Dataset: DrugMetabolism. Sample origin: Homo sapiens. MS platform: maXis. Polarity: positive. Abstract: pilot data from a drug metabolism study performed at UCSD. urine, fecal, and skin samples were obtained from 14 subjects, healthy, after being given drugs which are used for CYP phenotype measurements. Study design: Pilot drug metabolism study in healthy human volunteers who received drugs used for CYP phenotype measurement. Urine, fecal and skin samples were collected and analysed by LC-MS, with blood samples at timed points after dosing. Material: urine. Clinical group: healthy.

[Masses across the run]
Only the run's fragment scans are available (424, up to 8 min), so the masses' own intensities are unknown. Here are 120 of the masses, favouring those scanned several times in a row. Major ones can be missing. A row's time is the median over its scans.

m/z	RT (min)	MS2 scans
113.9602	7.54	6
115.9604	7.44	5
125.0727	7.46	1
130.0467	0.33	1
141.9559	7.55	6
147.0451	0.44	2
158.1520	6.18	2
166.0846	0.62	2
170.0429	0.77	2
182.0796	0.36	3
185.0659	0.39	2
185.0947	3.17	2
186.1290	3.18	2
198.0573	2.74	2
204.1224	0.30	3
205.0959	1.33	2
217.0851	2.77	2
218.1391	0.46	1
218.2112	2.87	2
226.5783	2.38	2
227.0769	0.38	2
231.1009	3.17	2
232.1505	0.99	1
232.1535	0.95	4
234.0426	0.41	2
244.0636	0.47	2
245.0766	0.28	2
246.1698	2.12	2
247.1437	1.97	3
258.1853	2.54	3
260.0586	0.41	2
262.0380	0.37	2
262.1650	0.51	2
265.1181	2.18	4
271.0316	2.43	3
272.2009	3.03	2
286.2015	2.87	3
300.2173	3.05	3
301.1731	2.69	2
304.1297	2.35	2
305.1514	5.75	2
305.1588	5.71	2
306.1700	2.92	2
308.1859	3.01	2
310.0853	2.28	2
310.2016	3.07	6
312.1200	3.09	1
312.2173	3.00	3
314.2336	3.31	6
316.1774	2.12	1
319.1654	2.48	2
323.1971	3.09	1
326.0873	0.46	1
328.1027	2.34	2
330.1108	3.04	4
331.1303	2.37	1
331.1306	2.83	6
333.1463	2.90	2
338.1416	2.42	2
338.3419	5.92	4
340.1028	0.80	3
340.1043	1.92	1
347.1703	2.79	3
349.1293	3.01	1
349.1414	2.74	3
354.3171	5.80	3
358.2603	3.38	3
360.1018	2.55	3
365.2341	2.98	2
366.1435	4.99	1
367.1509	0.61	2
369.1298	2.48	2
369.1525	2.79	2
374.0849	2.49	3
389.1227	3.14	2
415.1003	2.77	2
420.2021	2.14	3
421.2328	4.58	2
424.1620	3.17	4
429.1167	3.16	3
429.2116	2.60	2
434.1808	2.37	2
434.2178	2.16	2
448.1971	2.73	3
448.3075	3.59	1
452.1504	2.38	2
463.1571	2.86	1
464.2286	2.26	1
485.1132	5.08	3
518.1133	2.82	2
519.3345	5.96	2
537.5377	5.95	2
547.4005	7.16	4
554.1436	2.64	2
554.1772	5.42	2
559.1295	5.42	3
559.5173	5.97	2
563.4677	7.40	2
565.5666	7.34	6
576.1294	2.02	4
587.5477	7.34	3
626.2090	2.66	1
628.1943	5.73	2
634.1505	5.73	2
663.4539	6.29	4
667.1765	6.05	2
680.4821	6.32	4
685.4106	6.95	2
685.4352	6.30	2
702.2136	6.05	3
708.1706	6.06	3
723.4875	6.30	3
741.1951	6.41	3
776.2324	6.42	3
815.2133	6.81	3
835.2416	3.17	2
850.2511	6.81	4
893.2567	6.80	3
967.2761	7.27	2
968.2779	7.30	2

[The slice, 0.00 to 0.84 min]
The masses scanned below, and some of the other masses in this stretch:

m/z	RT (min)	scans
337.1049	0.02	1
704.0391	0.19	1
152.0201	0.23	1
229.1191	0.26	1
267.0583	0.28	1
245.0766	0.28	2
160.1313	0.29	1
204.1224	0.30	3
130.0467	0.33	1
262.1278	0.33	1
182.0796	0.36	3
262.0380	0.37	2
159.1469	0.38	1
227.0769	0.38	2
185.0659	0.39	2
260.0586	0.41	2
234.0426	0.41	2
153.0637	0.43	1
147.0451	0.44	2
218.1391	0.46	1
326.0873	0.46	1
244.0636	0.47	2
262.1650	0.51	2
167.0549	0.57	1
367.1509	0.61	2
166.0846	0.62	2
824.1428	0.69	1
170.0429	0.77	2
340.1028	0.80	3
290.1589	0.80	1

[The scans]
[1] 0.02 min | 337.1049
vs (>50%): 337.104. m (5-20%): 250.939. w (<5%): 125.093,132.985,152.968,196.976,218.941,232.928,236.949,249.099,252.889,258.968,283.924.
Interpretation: Best ion formula, uncertain: C18H18NaO5+. This scan alone may not settle the call.

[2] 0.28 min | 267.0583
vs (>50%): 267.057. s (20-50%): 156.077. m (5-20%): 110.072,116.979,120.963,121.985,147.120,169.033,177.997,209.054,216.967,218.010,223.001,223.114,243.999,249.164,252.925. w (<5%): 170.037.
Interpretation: Tentatively Pseudouridine, O=c1[nH]cc(C2OC(CO)C(O)C2O)c(=O)[nH]1 (C9H12N2O6, [M+Na]+). Another ion of the same compound would help confirm this. (p = 0.54)

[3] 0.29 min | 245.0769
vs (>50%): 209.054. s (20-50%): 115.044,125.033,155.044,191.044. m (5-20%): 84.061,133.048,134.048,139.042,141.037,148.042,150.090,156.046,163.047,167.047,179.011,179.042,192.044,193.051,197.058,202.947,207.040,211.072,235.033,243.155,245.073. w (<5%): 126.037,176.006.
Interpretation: Appears at about the same time as scan 2, and together they fit one molecule, C9H12N2O6, as [M+Na]+ there and [M+H]+ here. Tentatively Pseudouridine, O=c1[nH]cc(C2OC(CO)C(O)C2O)c(=O)[nH]1 (C9H12N2O6, [M+H]+). This scan alone may not settle the call. (p = 0.52).
Peaks:
m/z 245.073 C9H13N2O6+ (precursor)
m/z 209.054 C9H9N2O4+ (2 H2O lost)
m/z 191.044 C9H7N2O3+ (3 H2O lost)
m/z 155.044 C6H7N2O3+ (C3H6O3 lost)
m/z 133.048 C5H9O4+ (C4H4N2O2 lost)
m/z 125.033 C5H5N2O2+ (C4H8O4 lost)
Ranked candidates for C9H12N2O6 [M+H]+:
Pseudouridine, O=c1[nH]cc(C2OC(CO)C(O)C2O)c(=O)[nH]1 0.52
5-(3,4,5-trihydroxyoxan-2-yl)-1H-pyrimidine-2,4-dione, O=c1[nH]cc(C2OCC(O)C(O)C2O)c(=O)[nH]1 0.16
NC(=O)c1coc(C2OC(CO)C(O)C2O)n1 0.03
not listed 0.29

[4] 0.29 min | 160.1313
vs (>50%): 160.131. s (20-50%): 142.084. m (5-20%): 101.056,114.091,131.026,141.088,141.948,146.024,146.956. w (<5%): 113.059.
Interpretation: Best ion formula, uncertain: C8H18NO2+. This scan alone may not settle the call.

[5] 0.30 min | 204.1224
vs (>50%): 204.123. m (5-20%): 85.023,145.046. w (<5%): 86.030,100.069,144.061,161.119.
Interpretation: Composition C9H18NO4+; not identified further. This scan alone may not settle the call.

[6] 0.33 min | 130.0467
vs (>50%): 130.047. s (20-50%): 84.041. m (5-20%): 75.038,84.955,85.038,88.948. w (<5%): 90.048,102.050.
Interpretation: Composition C3H9NNaO3+; not identified further. This scan alone may not settle the call. (p = 0.94).
Peaks:
m/z 130.047 C3H9NNaO3+ (precursor)
m/z 84.041 C2H7NNaO+ (CH2O2 lost)

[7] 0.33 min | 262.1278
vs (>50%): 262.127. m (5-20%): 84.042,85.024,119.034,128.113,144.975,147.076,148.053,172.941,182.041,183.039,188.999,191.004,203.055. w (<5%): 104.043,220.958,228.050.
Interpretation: Best ion formula, uncertain: C11H20NO6+. Another ion of the same compound would help confirm this.

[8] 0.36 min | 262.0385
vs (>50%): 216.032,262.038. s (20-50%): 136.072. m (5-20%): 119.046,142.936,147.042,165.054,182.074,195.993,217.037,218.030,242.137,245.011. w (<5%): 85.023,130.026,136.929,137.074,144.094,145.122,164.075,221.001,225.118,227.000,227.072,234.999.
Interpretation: Tentatively tyrosine O-sulfate, NC(Cc1ccc(OS(=O)(=O)O)cc1)C(=O)O (C9H11NO6S, [M+H]+). This scan alone may not settle the call. (p = 0.68).
Peaks:
m/z 262.038 C9H12NO6S+ (precursor)
m/z 245.011 C9H9O6S+ (NH3 lost)
m/z 227.000 C9H7O5S+ (H2O + NH3 lost)
m/z 216.032 C8H10NO4S+ (CH2O2 lost)
m/z 165.054 C9H9O3+ (H3NO3S lost)
Ranked candidates for C9H11NO6S [M+H]+:
tyrosine O-sulfate, NC(Cc1ccc(OS(=O)(=O)O)cc1)C(=O)O 0.68
not listed 0.32

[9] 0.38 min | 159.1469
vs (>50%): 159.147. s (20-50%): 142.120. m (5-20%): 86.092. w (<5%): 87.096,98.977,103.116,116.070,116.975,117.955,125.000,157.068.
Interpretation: Precursor loses NH3 to 142.120.

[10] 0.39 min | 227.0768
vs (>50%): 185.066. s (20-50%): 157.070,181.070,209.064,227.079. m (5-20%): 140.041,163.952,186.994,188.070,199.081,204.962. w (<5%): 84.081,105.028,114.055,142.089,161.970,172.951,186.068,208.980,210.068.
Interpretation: [M+H]+ of C8H10N4O4, probably 5-Acetylamino-6-formylamino-3-methyluracil, CC(=O)Nc1c(NC=O)[nH]c(=O)n(C)c1=O. (p = 0.78).
Peaks:
m/z 227.079 C8H11N4O4+ (precursor)
m/z 199.081 C7H11N4O3+ (CO lost)
m/z 185.066 C6H9N4O3+ (C2H2O lost)
m/z 181.070 C7H9N4O2+ (CH2O2 lost)
m/z 157.070 C5H9N4O2+ (C3H2O2 lost)
m/z 114.055 C5H8NO2+ (C3H3N3O2 lost)
m/z 84.081 C5H10N+ (C3HN3O4 lost)
Ranked candidates for C8H10N4O4 [M+H]+:
5-Acetylamino-6-formylamino-3-methyluracil, CC(=O)Nc1c(NC=O)[nH]c(=O)n(C)c1=O 0.78
not listed 0.22

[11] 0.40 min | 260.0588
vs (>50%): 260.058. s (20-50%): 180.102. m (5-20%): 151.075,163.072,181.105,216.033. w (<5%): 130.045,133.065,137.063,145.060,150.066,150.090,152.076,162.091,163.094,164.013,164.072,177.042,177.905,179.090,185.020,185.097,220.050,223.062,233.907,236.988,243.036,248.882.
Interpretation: Best ion formula, uncertain: C10H14NO5S+. Another ion of the same compound would help confirm this. (p = 0.69).
Peaks:
m/z 260.058 C10H14NO5S+ (precursor)
m/z 216.033 C8H10NO4S+ (C2H4O lost)
m/z 180.102 C10H14NO2+ (SO3 lost)
m/z 151.075 C9H11O2+ (CH3NO3S lost)
m/z 150.090 C9H12NO+ (CH2O4S lost)

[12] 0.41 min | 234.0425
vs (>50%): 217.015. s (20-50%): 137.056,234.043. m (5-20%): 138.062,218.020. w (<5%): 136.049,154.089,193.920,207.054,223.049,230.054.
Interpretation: Composition C8H12NO5S+; not identified further. This scan alone may not settle the call. (p = 0.96).
Peaks:
m/z 234.043 C8H12NO5S+ (precursor)
m/z 217.015 C8H9O5S+ (NH3 lost)

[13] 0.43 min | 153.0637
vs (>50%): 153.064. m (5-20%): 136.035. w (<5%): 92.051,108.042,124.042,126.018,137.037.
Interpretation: Best ion formula, uncertain: C5H10N2NaO2+. This scan alone may not settle the call. (p = 0.80).
Peaks:
m/z 153.064 C5H10N2NaO2+ (precursor)
m/z 136.035 C5H7NNaO2+ (NH3 lost)
m/z 108.042 C4H7NNaO+ (CH3NO lost)

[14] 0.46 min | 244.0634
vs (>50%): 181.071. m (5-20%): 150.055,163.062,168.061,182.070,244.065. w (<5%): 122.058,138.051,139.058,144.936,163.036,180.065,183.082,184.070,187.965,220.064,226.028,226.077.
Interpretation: Ranked ion formulas (unconfirmed): C10H14NO4S+ 0.66. Top candidate: [M+H]+ of C10H13NO4S.

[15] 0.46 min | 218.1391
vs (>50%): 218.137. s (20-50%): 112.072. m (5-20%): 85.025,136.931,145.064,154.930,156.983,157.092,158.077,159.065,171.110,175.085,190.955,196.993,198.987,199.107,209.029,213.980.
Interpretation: Composition C10H20NO4+; not identified further. This scan alone may not settle the call.

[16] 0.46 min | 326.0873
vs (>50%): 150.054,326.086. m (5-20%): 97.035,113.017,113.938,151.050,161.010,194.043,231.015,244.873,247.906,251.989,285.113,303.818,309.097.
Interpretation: Likely formula C14H15NO8 ([M+H]+, ion C14H16NO8+). This scan alone may not settle the call. (p = 0.71).
Peaks:
m/z 326.086 C14H16NO8+ (precursor)
m/z 194.043 C9H8NO4+ (C5H8O4 lost)
m/z 150.054 C8H8NO2+ (C6H8O6 lost)

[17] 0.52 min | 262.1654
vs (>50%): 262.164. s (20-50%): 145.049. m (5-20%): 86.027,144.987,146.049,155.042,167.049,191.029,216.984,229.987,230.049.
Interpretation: Best ion formula, uncertain: C12H24NO5+. This scan alone may not settle the call.

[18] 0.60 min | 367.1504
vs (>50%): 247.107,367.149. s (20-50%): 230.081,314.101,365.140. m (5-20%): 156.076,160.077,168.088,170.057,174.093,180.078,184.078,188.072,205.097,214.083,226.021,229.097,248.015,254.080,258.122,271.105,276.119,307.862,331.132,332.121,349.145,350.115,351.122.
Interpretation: Tentatively Tryptophan 2-C-mannoside, NC(Cc1c(C2OC(CO)C(O)C(O)C2O)[nH]c2ccccc12)C(=O)O or a related isomer (C17H22N2O7, [M+H]+). (p = 0.56).
Peaks:
m/z 367.149 C17H23N2O7+ (precursor)
m/z 314.101 C17H16NO5+ (2 H2O + NH3 lost)
m/z 271.105 C15H15N2O3+
m/z 254.080 C15H12NO3+
m/z 247.107 C13H15N2O3+ (C4H8O4 lost)
m/z 230.081 C13H12NO3+ (C4H11NO4 lost)
m/z 229.097 C13H13N2O2+ (C4H10O5 lost)
m/z 205.097 C11H13N2O2+ (C6H10O5 lost)
Ranked candidates for C17H22N2O7 [M+H]+:
Tryptophan 2-C-mannoside, NC(Cc1c(C2OC(CO)C(O)C(O)C2O)[nH]c2ccccc12)C(=O)O 0.47
not listed 0.53

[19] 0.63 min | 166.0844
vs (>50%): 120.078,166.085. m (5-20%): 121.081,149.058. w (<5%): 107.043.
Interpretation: Precursor loses CH2O2 to 120.078. Ranked ion formulas (unconfirmed): C7H13NNaO2+ 0.11.

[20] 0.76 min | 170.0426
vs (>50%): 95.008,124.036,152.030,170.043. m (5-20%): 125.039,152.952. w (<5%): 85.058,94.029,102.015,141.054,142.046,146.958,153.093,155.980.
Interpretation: Best ion formula, uncertain: C7H8NO4+. This scan alone may not settle the call.

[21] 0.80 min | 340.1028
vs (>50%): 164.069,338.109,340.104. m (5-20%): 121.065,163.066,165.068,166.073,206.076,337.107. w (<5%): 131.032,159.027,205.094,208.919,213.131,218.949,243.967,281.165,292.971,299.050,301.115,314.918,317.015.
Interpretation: Likely formula C15H17NO8 ([M+H]+, ion C15H18NO8+). This scan alone may not settle the call. (p = 0.79).
Peaks:
m/z 340.104 C15H18NO8+ (precursor)
m/z 165.068 C13H9+
m/z 164.069 C9H10NO2+ (C6H8O6 lost)
m/z 131.032 C5H7O4+
m/z 121.065 C8H9O+

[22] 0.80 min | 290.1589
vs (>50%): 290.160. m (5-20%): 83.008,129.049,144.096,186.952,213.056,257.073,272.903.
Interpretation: Best ion formula, uncertain: C13H24NO6+. This scan alone may not settle the call.

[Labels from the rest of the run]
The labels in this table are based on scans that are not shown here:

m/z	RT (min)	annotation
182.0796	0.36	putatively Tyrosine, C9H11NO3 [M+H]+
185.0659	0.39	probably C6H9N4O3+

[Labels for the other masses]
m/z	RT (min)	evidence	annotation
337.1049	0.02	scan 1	tentatively C18H18NaO5+
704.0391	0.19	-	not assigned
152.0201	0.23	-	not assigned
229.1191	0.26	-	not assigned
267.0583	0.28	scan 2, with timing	probably [M+Na]+ of the molecule that gives 245.0766 (tentatively Pseudouridine)
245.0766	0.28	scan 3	tentatively Pseudouridine, C9H12N2O6 [M+H]+
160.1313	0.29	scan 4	tentatively C8H18NO2+
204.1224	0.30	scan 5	probably C9H18NO4+
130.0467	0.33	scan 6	probably C3H9NNaO3+
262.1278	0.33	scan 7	tentatively C11H20NO6+
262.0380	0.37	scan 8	tentatively tyrosine O-sulfate, C9H11NO6S [M+H]+
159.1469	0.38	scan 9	not assigned
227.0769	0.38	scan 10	likely 5-Acetylamino-6-formylamino-3-methyluracil, C8H10N4O4 [M+H]+
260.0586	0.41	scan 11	tentatively C10H14NO5S+
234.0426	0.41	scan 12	probably C8H12NO5S+
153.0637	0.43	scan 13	tentatively C5H10N2NaO2+
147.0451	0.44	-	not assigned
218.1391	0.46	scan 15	probably C10H20NO4+
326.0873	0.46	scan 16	probably C14H15NO8 [M+H]+
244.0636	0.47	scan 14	not assigned
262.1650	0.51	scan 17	tentatively C12H24NO5+
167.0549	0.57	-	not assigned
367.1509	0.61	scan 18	tentatively Tryptophan 2-C-mannoside or an isomer, C17H22N2O7 [M+H]+
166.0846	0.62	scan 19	not assigned
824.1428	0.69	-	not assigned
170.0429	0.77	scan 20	tentatively C7H8NO4+
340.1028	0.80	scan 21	probably C15H17NO8 [M+H]+
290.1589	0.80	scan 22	tentatively C13H24NO6+

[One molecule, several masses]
- At 0.28 min, 2 masses probably come from one molecule, tentatively Pseudouridine (C9H12N2O6): 245.0766 [M+H]+ and 267.0583 [M+Na]+.